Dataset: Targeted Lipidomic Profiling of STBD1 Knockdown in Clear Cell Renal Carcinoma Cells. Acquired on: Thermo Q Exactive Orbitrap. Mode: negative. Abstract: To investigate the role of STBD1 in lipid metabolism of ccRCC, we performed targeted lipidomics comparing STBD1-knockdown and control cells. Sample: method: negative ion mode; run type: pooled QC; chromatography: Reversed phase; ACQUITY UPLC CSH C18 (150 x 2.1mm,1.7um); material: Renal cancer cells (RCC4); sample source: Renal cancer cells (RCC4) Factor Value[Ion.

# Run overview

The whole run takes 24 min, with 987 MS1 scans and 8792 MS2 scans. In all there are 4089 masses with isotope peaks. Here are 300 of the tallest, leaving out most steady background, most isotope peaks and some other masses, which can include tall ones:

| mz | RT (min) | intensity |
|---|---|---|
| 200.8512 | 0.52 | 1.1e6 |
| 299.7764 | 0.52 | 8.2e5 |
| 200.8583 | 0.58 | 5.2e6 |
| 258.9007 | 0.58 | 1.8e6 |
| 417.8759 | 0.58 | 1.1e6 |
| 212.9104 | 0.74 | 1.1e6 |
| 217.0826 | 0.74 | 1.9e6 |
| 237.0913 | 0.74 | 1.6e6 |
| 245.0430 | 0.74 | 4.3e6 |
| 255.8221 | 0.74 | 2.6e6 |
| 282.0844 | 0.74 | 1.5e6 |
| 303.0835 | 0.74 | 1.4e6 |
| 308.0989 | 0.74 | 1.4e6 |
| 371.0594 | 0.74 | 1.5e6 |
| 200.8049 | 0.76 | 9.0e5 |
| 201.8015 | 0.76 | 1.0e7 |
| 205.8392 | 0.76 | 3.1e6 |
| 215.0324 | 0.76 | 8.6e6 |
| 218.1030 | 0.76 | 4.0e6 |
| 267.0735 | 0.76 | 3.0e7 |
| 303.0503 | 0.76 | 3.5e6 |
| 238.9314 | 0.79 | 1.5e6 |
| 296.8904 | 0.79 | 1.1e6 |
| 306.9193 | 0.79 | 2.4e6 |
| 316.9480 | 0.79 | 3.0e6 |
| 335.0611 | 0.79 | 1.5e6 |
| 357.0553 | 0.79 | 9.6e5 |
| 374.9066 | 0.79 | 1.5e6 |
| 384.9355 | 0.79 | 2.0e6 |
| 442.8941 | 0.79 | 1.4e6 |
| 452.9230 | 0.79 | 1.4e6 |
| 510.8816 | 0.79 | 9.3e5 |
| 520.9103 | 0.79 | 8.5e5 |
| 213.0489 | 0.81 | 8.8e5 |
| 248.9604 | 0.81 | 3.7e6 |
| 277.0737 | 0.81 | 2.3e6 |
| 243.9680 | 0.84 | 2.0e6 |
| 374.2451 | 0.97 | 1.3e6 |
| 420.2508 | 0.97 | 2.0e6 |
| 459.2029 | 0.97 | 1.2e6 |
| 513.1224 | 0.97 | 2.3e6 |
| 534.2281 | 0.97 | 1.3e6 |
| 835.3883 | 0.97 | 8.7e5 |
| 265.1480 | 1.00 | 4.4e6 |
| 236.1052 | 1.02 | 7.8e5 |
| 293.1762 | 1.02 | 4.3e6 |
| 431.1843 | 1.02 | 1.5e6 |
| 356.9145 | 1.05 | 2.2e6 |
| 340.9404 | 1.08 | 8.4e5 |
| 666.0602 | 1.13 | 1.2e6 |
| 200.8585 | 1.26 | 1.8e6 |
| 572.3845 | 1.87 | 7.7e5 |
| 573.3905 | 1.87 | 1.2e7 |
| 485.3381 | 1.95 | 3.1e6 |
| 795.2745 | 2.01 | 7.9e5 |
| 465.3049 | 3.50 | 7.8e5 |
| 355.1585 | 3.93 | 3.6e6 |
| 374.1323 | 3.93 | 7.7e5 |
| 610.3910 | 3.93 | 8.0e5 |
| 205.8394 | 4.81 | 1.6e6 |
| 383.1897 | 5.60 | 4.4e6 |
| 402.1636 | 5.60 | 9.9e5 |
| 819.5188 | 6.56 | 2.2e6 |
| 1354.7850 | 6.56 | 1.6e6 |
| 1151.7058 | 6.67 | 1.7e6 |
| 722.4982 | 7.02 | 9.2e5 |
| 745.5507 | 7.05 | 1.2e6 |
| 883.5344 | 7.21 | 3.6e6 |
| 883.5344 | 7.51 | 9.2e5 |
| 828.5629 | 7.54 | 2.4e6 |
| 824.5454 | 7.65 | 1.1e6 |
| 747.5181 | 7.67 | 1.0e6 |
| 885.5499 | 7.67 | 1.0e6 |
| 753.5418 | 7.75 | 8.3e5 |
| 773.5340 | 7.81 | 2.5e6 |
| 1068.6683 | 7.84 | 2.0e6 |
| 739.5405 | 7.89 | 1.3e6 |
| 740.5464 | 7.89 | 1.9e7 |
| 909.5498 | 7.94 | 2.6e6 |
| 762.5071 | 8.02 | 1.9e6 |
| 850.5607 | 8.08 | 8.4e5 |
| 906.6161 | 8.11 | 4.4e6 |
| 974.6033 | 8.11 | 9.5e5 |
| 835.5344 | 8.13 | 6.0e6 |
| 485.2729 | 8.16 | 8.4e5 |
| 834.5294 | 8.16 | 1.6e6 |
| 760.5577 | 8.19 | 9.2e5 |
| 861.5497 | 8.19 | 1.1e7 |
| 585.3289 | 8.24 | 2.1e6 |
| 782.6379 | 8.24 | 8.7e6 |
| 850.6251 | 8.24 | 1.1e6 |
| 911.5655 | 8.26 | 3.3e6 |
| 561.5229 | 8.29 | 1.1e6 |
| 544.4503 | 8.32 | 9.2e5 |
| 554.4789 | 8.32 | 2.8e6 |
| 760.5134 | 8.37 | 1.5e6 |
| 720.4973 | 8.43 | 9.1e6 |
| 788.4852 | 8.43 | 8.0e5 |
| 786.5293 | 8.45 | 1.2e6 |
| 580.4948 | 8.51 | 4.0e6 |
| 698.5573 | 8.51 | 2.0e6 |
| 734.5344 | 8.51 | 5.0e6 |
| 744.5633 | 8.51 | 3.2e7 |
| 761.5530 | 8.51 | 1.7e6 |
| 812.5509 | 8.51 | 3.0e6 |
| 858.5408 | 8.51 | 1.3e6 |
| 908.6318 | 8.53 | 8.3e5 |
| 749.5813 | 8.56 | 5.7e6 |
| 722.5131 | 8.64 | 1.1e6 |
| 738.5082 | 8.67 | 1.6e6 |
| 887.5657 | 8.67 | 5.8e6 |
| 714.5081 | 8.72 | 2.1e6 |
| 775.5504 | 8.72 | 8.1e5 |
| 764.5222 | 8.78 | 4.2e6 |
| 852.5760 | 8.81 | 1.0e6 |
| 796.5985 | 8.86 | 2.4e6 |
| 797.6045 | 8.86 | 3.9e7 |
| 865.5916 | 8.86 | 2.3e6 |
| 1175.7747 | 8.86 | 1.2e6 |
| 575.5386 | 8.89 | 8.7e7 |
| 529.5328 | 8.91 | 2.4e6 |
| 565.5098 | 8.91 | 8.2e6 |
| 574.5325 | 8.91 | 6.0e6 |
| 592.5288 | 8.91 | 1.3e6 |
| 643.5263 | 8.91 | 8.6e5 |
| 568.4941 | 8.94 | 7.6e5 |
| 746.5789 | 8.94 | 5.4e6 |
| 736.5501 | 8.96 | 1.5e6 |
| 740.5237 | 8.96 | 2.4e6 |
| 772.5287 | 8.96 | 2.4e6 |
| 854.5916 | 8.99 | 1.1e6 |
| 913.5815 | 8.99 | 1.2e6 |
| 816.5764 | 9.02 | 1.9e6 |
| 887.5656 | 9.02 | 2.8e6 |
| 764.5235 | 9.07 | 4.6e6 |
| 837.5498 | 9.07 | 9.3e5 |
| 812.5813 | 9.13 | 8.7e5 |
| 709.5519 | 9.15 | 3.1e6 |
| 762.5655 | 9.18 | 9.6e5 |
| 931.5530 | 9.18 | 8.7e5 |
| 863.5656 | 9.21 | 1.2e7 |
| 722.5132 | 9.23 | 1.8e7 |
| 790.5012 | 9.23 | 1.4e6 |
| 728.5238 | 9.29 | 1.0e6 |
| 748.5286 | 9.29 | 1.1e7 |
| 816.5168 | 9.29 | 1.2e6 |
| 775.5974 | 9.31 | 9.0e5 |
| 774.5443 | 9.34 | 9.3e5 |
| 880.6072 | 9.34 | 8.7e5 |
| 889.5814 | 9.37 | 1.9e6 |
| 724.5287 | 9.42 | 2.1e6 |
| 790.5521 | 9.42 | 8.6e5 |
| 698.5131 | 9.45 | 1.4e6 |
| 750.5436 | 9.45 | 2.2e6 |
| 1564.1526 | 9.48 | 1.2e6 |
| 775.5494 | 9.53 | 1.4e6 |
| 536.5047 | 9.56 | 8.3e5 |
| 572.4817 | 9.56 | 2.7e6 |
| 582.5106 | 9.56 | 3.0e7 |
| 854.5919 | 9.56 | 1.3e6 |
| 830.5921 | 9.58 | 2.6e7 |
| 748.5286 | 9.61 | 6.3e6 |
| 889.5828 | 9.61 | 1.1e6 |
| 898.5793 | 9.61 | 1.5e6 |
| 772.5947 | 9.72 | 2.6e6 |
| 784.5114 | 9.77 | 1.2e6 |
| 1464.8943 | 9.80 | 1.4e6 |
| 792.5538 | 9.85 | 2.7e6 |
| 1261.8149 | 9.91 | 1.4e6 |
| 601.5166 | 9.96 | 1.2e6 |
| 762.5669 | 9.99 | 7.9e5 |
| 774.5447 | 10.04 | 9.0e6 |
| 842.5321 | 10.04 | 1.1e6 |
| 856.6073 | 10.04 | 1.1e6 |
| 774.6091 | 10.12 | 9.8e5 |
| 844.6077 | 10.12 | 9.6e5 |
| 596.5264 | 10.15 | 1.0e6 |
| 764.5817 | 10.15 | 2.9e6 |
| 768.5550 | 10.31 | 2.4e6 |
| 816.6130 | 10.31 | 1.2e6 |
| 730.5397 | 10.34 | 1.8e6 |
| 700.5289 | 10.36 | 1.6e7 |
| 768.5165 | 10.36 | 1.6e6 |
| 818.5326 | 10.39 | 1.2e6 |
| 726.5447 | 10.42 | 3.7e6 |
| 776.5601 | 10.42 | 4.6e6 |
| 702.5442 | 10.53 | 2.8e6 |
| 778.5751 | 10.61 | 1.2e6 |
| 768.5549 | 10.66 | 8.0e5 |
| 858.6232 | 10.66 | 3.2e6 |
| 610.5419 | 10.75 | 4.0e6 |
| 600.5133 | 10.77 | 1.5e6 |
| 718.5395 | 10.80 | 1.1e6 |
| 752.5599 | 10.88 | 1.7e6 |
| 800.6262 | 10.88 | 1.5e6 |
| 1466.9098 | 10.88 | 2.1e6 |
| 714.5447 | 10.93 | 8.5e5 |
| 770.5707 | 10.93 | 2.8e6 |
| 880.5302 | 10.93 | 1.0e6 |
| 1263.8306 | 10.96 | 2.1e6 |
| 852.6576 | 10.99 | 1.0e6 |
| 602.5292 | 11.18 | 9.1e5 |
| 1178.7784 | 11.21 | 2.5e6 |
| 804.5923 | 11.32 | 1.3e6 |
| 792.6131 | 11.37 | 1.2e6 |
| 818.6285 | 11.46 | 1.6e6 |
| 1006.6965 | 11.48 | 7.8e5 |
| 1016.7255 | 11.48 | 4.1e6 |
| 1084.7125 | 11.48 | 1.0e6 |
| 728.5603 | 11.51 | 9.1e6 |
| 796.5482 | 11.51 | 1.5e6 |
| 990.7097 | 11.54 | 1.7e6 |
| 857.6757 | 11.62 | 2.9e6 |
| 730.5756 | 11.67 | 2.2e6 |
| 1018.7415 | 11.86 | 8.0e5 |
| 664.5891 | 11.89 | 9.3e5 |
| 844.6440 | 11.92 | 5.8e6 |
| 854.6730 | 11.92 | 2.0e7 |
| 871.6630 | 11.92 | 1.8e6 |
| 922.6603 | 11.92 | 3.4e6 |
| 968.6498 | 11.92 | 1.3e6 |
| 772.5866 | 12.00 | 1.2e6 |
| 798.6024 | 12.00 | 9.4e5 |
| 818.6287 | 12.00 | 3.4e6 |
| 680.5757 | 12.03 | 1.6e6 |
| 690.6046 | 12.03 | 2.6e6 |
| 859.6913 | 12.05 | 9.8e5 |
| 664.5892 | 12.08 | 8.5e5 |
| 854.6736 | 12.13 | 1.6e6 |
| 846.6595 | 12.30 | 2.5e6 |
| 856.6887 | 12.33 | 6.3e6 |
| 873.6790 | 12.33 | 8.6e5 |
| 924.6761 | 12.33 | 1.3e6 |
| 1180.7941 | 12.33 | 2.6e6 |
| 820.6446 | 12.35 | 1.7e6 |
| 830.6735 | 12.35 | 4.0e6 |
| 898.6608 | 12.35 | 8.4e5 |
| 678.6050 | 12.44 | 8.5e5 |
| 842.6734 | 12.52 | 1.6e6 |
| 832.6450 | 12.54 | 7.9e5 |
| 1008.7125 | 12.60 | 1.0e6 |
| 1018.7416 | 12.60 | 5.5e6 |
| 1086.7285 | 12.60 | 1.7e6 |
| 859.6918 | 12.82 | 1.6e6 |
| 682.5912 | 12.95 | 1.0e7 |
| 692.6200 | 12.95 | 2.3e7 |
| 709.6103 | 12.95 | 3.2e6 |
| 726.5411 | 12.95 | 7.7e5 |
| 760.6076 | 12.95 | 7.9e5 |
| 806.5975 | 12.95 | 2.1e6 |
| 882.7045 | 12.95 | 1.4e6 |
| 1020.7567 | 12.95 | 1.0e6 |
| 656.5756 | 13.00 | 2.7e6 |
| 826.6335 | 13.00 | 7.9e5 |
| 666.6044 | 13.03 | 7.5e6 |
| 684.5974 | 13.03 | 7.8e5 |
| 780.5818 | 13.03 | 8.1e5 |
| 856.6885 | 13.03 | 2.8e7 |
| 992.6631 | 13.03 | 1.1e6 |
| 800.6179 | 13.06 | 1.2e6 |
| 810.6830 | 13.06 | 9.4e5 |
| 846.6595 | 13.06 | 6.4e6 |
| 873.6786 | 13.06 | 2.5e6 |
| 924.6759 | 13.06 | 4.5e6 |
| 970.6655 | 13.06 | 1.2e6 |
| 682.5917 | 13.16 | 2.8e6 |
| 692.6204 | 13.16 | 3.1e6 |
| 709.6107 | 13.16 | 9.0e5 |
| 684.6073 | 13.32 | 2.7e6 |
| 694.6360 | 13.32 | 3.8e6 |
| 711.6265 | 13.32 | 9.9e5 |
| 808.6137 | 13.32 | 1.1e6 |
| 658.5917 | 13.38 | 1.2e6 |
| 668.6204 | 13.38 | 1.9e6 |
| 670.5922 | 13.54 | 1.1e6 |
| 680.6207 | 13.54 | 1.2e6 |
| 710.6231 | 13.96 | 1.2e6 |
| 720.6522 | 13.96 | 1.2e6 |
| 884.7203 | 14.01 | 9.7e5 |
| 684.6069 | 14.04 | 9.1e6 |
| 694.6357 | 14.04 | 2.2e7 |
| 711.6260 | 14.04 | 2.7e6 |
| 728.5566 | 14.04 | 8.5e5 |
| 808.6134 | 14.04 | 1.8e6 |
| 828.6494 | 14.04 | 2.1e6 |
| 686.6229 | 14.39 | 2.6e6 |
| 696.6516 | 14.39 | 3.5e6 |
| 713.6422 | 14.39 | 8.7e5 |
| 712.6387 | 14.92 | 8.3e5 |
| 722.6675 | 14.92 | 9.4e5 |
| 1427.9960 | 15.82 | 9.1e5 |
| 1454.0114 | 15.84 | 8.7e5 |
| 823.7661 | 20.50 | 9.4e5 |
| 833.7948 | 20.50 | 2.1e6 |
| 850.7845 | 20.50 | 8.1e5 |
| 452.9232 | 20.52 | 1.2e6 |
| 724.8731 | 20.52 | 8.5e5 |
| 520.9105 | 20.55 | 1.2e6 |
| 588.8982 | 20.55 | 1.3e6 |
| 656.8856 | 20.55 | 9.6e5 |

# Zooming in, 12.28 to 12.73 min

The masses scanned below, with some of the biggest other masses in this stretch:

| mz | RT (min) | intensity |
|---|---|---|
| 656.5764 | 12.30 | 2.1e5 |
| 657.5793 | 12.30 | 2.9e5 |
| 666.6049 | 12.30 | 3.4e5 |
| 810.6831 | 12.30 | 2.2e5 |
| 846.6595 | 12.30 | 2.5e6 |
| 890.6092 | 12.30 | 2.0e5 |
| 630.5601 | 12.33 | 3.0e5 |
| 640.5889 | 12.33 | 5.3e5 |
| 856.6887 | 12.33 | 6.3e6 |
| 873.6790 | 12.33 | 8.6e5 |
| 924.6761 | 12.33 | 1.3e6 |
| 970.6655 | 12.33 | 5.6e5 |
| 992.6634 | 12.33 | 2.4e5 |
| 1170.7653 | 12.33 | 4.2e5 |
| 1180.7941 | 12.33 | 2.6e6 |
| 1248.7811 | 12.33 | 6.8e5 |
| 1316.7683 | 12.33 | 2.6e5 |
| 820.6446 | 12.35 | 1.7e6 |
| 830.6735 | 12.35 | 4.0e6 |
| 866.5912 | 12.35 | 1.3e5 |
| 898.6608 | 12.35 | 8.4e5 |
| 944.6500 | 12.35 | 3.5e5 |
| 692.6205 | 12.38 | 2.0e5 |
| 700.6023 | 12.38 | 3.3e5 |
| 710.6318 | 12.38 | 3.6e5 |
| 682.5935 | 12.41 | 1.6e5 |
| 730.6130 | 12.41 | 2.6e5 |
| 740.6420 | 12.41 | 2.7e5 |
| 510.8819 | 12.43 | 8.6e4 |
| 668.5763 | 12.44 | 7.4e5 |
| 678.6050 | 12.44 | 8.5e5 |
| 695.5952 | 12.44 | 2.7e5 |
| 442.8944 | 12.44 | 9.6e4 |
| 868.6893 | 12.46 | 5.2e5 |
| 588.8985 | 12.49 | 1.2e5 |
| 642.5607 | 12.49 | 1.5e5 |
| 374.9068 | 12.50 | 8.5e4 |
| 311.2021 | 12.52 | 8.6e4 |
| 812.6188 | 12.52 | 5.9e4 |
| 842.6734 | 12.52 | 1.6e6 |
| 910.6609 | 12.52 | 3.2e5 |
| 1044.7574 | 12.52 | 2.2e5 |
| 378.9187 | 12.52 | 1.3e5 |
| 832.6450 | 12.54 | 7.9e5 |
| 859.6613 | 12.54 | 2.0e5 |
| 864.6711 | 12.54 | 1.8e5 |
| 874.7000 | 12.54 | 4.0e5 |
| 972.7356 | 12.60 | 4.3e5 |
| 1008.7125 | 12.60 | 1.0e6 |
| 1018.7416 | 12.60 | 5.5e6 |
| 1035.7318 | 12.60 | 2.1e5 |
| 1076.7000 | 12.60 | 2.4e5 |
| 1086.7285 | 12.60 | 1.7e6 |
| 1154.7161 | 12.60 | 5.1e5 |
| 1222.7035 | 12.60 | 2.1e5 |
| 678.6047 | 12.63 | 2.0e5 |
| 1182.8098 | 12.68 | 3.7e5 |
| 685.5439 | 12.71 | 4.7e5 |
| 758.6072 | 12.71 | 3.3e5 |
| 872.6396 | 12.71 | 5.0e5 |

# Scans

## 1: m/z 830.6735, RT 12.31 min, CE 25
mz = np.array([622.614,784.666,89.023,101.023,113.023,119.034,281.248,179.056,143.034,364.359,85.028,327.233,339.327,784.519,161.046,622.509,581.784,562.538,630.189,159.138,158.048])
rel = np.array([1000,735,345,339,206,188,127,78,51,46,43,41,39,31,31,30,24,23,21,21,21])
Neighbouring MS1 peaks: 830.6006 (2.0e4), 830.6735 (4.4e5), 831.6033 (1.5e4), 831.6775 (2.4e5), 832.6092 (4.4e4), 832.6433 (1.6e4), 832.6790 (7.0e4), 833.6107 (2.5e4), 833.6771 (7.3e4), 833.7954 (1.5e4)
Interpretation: The ion is C47H92NO10-.
Assigned peaks: 143.034: C6H7O4- | 179.056: C6H11O6- | 281.248: C18H33O2- | 327.233: C22H31O2- | 364.359: C24H46NO- | 622.614: C40H80NO3- | 784.666: C46H90NO8- loss of CH2O2

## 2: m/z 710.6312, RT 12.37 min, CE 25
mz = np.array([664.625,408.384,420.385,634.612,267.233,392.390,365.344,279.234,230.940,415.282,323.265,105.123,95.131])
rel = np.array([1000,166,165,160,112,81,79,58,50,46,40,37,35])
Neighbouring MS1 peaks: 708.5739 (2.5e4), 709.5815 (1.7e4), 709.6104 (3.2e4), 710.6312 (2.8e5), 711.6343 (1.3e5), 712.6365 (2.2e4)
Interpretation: The ion is C43H84NO6-. Class: Sphingolipids.
Assigned peaks: 267.233: C17H31O2- | 279.234: C18H31O2- | 392.390: C26H50NO- | 408.384: C26H50NO2- | 420.385: C27H50NO2- | 664.625: C42H82NO4- loss of CH2O2

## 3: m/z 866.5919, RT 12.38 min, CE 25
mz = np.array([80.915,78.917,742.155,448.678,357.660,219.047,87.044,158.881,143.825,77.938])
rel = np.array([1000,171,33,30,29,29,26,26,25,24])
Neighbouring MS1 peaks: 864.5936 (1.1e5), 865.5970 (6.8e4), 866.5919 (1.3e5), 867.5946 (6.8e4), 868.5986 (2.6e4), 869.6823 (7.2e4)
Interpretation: Best ion formula, uncertain: C48H85NO10P-. Much of the strong signal is not assigned to this ion.

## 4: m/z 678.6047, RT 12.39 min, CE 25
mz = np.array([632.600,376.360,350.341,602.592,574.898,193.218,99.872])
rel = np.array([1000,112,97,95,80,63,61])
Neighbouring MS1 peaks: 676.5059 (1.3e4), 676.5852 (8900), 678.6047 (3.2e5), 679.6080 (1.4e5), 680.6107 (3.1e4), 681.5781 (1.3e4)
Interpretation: The ion is C42H80NO5-. Class: Sphingolipids.
Assigned peaks: 632.600: C41H78NO3- loss of CH2O2

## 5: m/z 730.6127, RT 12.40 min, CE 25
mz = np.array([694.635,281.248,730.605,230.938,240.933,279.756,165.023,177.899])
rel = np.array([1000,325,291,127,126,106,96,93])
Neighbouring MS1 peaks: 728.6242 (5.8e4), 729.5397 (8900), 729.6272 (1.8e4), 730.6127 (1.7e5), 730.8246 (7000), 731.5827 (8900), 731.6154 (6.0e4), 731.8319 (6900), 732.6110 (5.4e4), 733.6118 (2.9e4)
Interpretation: Losses from the precursor: HCl to 694.635. Ranked ion formulas (unconfirmed): C43H85ClNO5- 0.27. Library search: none.

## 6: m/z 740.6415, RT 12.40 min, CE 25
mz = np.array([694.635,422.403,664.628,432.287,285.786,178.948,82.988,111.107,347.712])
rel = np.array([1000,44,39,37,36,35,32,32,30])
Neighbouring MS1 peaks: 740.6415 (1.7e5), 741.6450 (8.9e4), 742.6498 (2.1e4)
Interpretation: The ion is C44H86NO7-. Class: Sphingolipids.
Assigned peaks: 694.635: C43H84NO5- loss of CH2O2

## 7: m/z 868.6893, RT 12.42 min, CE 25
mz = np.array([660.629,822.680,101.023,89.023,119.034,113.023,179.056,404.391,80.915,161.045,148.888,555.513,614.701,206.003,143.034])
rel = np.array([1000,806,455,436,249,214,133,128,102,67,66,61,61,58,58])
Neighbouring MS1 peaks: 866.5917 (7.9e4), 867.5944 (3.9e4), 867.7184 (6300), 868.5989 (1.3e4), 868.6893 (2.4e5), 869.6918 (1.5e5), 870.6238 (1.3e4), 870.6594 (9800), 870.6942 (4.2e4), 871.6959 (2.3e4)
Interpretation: A weak lead: HexCer 43:2;O2, C49H93NO8, [M+HCOO]-.
Assigned peaks: 143.034: C6H7O4- | 161.045: C6H9O5- | 179.056: C6H11O6- | 404.391: C27H50NO- | 555.513: C38H67O2- | 660.629: C43H82NO3- | 822.680: C49H92NO8- loss of CH2O2

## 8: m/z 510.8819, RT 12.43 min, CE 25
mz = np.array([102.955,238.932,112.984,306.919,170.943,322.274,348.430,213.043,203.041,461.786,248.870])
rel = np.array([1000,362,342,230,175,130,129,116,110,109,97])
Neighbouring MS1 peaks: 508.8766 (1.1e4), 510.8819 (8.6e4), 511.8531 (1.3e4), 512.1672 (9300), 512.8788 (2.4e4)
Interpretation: Reads as inorganic or metal-containing ion.

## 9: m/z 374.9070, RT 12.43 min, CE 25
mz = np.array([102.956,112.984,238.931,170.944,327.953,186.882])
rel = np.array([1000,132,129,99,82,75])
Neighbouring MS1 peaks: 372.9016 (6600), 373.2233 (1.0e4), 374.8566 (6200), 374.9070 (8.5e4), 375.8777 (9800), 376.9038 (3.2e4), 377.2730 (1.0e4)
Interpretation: Probably not a sample metabolite as such: salt cluster ion, C5H5O10ClNa5-.

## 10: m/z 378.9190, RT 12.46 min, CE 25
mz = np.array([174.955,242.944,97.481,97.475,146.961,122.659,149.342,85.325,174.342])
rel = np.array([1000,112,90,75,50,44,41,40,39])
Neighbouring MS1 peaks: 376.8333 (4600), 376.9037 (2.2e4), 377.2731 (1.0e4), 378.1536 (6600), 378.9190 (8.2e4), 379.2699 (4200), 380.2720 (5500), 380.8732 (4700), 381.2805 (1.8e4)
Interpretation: Reads as inorganic or metal-containing ion.

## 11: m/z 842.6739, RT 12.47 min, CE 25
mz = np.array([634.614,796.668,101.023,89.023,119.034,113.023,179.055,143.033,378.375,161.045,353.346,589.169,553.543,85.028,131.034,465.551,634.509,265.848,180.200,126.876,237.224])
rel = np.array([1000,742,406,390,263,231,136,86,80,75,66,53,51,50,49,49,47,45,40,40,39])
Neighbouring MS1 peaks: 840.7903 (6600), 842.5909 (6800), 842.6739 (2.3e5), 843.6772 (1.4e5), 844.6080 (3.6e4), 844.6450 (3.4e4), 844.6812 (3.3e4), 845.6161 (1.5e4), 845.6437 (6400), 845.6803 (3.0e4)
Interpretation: The ion is C48H92NO10-.
Assigned peaks: 161.045: C6H9O5- | 179.055: C6H11O6- | 378.375: C25H48NO- | 634.614: C41H80NO3- | 796.668: C47H90NO8- loss of CH2O2

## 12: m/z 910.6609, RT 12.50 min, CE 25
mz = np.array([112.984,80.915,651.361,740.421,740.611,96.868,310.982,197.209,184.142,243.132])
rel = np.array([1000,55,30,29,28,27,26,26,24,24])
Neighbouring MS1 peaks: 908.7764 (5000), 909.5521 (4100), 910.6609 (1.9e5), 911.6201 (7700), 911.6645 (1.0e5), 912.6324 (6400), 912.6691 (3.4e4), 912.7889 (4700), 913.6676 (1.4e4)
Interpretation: Appears at about the same time as scan 11, and the two masses fit one molecule, C47H91NO8, as [M+HCOO]- there and [M+HCOO+HCOONa]- here. So this ion is probably C49H93NNaO12-.

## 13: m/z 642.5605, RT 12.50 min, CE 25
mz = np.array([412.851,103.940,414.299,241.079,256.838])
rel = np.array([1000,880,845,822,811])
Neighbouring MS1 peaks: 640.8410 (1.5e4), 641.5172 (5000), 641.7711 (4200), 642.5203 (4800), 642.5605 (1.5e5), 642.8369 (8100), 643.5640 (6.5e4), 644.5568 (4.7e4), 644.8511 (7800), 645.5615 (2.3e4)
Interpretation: Reads as inorganic or metal-containing ion.

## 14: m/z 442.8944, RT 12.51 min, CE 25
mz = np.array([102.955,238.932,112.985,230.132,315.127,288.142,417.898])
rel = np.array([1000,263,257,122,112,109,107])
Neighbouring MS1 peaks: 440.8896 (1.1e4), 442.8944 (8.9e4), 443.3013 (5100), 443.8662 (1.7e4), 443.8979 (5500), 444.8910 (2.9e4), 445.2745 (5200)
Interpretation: Reads as inorganic or metal-containing ion.

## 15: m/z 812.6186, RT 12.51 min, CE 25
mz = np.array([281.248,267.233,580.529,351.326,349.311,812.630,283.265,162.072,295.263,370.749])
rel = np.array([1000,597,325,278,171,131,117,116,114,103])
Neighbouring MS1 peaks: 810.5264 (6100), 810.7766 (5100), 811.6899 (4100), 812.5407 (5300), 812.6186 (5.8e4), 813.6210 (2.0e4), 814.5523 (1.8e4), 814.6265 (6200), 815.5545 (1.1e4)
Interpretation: Likely formula C46H88NO8P ([M-H]-, ion C46H87NO8P-).
Assigned peaks: 267.233: C17H31O2- | 281.248: C18H33O2- | 283.265: C18H35O2- | 349.311: C23H41O2- | 351.326: C23H43O2- | 580.529: C36H70NO4-

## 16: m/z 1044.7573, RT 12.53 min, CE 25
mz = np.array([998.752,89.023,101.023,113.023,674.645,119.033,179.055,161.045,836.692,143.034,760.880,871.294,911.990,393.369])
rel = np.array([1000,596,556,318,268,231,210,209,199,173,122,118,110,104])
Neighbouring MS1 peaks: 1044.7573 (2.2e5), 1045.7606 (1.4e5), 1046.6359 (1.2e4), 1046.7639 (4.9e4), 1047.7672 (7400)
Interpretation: The ion is C57H106NO15-.

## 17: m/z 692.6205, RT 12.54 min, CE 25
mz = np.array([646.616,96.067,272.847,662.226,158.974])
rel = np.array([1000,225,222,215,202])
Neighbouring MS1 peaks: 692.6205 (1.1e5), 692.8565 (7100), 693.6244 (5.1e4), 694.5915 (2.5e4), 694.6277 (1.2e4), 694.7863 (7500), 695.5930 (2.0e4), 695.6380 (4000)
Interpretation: The ion is C43H82NO5-.

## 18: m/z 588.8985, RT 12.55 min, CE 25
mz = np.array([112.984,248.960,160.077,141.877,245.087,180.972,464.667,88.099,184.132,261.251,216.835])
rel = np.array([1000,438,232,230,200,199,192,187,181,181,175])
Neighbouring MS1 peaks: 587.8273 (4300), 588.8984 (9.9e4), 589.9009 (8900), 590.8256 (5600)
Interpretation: Reads as inorganic or metal-containing ion.

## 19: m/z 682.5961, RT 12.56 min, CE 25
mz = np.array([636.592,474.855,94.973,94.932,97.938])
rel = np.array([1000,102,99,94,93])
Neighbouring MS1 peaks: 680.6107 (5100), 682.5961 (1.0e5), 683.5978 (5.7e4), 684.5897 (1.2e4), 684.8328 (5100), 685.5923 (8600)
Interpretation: Reads as inorganic or metal-containing ion.

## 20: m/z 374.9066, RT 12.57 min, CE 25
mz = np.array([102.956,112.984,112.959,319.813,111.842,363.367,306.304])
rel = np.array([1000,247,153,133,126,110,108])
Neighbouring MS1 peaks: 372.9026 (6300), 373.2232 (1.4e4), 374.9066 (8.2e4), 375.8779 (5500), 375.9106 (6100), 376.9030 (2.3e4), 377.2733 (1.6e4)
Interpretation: Reads as inorganic or metal-containing ion.

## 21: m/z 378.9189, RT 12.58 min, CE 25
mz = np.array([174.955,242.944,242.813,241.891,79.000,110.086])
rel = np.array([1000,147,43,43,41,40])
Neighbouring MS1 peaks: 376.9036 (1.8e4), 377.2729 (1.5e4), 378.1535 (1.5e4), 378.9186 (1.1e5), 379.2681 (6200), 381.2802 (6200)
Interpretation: Reads as inorganic or metal-containing ion.

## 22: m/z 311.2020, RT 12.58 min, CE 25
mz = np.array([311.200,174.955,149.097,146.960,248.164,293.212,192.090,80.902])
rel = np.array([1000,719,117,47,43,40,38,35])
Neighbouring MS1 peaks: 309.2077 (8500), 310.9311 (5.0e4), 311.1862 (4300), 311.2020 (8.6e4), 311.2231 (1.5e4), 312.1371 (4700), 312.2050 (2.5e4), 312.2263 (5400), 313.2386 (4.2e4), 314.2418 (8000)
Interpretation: Best ion formula, uncertain: C21H27O2-.

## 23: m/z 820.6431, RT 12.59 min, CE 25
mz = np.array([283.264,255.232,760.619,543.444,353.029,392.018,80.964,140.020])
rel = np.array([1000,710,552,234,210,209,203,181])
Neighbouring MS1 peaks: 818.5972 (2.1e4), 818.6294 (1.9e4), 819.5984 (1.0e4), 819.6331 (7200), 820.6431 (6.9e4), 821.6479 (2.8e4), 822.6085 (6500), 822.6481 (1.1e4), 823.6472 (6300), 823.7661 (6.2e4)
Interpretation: This mass peaks at the same time as that of scan 1, and together they fit one molecule, C46H91NO8, as [M+HCOO]- there and [M+Cl]- here. Going by this scan only: A weak lead: PC O-36:0, C44H90NO7P, [M+HCOO]-.
Assigned peaks: 140.020: C2H6NO6- | 255.232: C16H31O2- | 283.264: C18H35O2-

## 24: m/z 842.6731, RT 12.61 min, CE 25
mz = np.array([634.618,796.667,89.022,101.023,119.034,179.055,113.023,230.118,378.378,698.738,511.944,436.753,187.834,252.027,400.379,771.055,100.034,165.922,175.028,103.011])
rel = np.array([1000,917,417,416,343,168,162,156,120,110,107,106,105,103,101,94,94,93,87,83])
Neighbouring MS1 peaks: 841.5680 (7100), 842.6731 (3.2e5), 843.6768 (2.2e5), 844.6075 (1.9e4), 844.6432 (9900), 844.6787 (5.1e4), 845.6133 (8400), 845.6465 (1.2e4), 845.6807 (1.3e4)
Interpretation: Best ion formula, uncertain: C48H92NO10-. A better scan would help confirm this.

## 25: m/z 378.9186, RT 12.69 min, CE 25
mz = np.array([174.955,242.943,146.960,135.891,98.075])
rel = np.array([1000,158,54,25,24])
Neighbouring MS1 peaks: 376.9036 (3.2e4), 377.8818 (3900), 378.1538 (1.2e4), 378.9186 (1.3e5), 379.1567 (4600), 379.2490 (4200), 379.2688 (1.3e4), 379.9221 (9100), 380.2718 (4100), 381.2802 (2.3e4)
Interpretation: Reads as inorganic or metal-containing ion.

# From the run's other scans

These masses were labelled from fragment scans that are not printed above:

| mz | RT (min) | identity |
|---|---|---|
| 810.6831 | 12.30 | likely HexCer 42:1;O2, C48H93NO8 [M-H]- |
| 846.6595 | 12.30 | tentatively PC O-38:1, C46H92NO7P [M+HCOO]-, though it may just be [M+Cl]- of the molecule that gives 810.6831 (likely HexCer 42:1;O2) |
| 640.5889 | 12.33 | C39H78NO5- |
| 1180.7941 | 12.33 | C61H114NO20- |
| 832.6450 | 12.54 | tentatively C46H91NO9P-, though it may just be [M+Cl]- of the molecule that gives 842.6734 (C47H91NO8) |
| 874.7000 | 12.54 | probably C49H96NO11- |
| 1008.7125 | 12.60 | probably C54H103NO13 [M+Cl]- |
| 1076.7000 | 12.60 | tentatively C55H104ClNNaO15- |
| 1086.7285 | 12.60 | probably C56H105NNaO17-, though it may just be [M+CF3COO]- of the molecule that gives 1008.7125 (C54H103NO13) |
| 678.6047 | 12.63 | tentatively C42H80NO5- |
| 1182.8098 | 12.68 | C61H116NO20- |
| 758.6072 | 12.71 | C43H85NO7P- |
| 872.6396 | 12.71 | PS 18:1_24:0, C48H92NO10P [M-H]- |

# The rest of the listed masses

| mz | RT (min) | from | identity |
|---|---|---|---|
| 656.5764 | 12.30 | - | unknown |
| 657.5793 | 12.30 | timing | probably [M+NO3]- of the molecule that gives 640.5889 (C38H77NO3) |
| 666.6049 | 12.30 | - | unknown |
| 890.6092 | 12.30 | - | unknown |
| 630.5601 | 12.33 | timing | probably [M+Cl]- of the molecule that gives 640.5889 (C38H77NO3) |
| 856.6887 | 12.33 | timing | probably [M+HCOO]- of the molecule that gives 810.6831 (likely HexCer 42:1;O2) |
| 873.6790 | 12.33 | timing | probably [M+NO3]- of the molecule that gives 810.6831 (likely HexCer 42:1;O2) |
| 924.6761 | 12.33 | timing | probably [M+CF3COO]- of the molecule that gives 810.6831 (likely HexCer 42:1;O2) |
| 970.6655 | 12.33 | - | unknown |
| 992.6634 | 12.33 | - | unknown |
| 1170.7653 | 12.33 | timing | probably [M+Cl]- of the molecule that gives 1180.7941 (C60H113NO18) |
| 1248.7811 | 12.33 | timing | probably [M+HCOO+HCOONa]- of the molecule that gives 1180.7941 (C60H113NO18) |
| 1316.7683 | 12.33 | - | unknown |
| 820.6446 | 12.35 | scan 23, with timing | tentatively PC O-36:0, C44H90NO7P [M+HCOO]-, though it may just be [M+Cl]- of the molecule that gives 830.6735 (C46H91NO8) |
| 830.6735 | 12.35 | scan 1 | C47H92NO10-, which with 898.6608 fits [M+HCOO]- of C46H91NO8 |
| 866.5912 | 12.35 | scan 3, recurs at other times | tentatively C48H85NO10P- (the spectrum may be mixed) (perhaps background, or a peak's tail) |
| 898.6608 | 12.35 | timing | probably [M+HCOO+HCOONa]- of the molecule that gives 830.6735 (C46H91NO8) |
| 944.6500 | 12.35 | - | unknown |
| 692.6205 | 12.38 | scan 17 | probably C43H82NO5- |
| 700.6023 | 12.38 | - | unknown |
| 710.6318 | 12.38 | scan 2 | C43H84NO6- |
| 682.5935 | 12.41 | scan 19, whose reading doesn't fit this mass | unknown |
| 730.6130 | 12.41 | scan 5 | unknown |
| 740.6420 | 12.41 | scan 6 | C44H86NO7- |
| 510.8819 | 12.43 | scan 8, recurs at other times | probably an inorganic or metal-containing ion (perhaps background, or a peak's tail) |
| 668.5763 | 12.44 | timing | probably [M+Cl]- of the molecule that gives 678.6050 (C41H79NO3) |
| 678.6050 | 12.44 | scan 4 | C42H80NO5-, which with 668.5763 and 695.5952 fits [M+HCOO]- of C41H79NO3 |
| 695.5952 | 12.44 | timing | probably [M+NO3]- of the molecule that gives 678.6050 (C41H79NO3) |
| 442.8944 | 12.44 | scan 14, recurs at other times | probably an inorganic or metal-containing ion (perhaps background, or a peak's tail) |
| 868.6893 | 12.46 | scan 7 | tentatively HexCer 43:2;O2, C49H93NO8 [M+HCOO]- |
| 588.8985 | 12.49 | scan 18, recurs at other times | probably an inorganic or metal-containing ion (perhaps background, or a peak's tail) |
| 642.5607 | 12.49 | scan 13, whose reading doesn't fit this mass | unknown |
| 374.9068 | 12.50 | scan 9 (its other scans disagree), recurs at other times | probably a salt cluster ion (perhaps background, or a peak's tail) |
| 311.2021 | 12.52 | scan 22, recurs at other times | tentatively C21H27O2- (perhaps background, or a peak's tail) |
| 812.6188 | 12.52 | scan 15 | probably C46H88NO8P [M-H]- |
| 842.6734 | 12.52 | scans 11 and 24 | C48H92NO10-, which with 859.6613 and 910.6609 fits [M+HCOO]- of C47H91NO8 |
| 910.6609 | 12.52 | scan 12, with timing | probably [M+HCOO+HCOONa]- of the molecule that gives 842.6734 (C47H91NO8) |
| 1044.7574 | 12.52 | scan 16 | probably C57H106NO15- |
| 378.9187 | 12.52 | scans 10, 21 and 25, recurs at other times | probably an inorganic or metal-containing ion (perhaps background, or a peak's tail) |
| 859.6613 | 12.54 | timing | probably [M+NO3]- of the molecule that gives 842.6734 (C47H91NO8) |
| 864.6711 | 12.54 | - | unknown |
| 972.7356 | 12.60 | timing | probably [M-H]- of the molecule that gives 1008.7125 (C54H103NO13) |
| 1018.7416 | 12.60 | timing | probably [M+HCOO]- of the molecule that gives 1008.7125 (C54H103NO13) |
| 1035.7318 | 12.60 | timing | probably [M+NO3]- of the molecule that gives 1008.7125 (C54H103NO13) |
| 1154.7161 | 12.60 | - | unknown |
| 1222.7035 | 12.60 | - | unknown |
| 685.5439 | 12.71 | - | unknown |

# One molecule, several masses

- At 12.30 min, 4 masses probably come from one molecule, likely HexCer 42:1;O2 (C48H93NO8): 810.6831 [M-H]-, 856.6887 [M+HCOO]-, 873.6790 [M+NO3]- and 924.6761 [M+CF3COO]-.
- At 12.33 min, 3 masses probably come from one molecule, C60H113NO18: 1180.7941 [M+HCOO]-, 1170.7653 [M+Cl]- and 1248.7811 [M+HCOO+HCOONa]-.
- At 12.33 min, 3 masses probably come from one molecule, C38H77NO3: 640.5889 [M+HCOO]-, 630.5601 [M+Cl]- and 657.5793 [M+NO3]-.
- At 12.35 min, 2 masses probably come from one molecule, C46H91NO8: 830.6735 [M+HCOO]- and 898.6608 [M+HCOO+HCOONa]-.
- At 12.44 min, 3 masses probably come from one molecule, C41H79NO3: 678.6050 [M+HCOO]-, 668.5763 [M+Cl]- and 695.5952 [M+NO3]-.
- At 12.52 min, 3 masses probably come from one molecule, C47H91NO8: 842.6734 [M+HCOO]-, 859.6613 [M+NO3]- and 910.6609 [M+HCOO+HCOONa]-.
- At 12.60 min, 4 masses probably come from one molecule, C54H103NO13: 1008.7125 [M+Cl]-, 972.7356 [M-H]-, 1018.7416 [M+HCOO]- and 1035.7318 [M+NO3]-.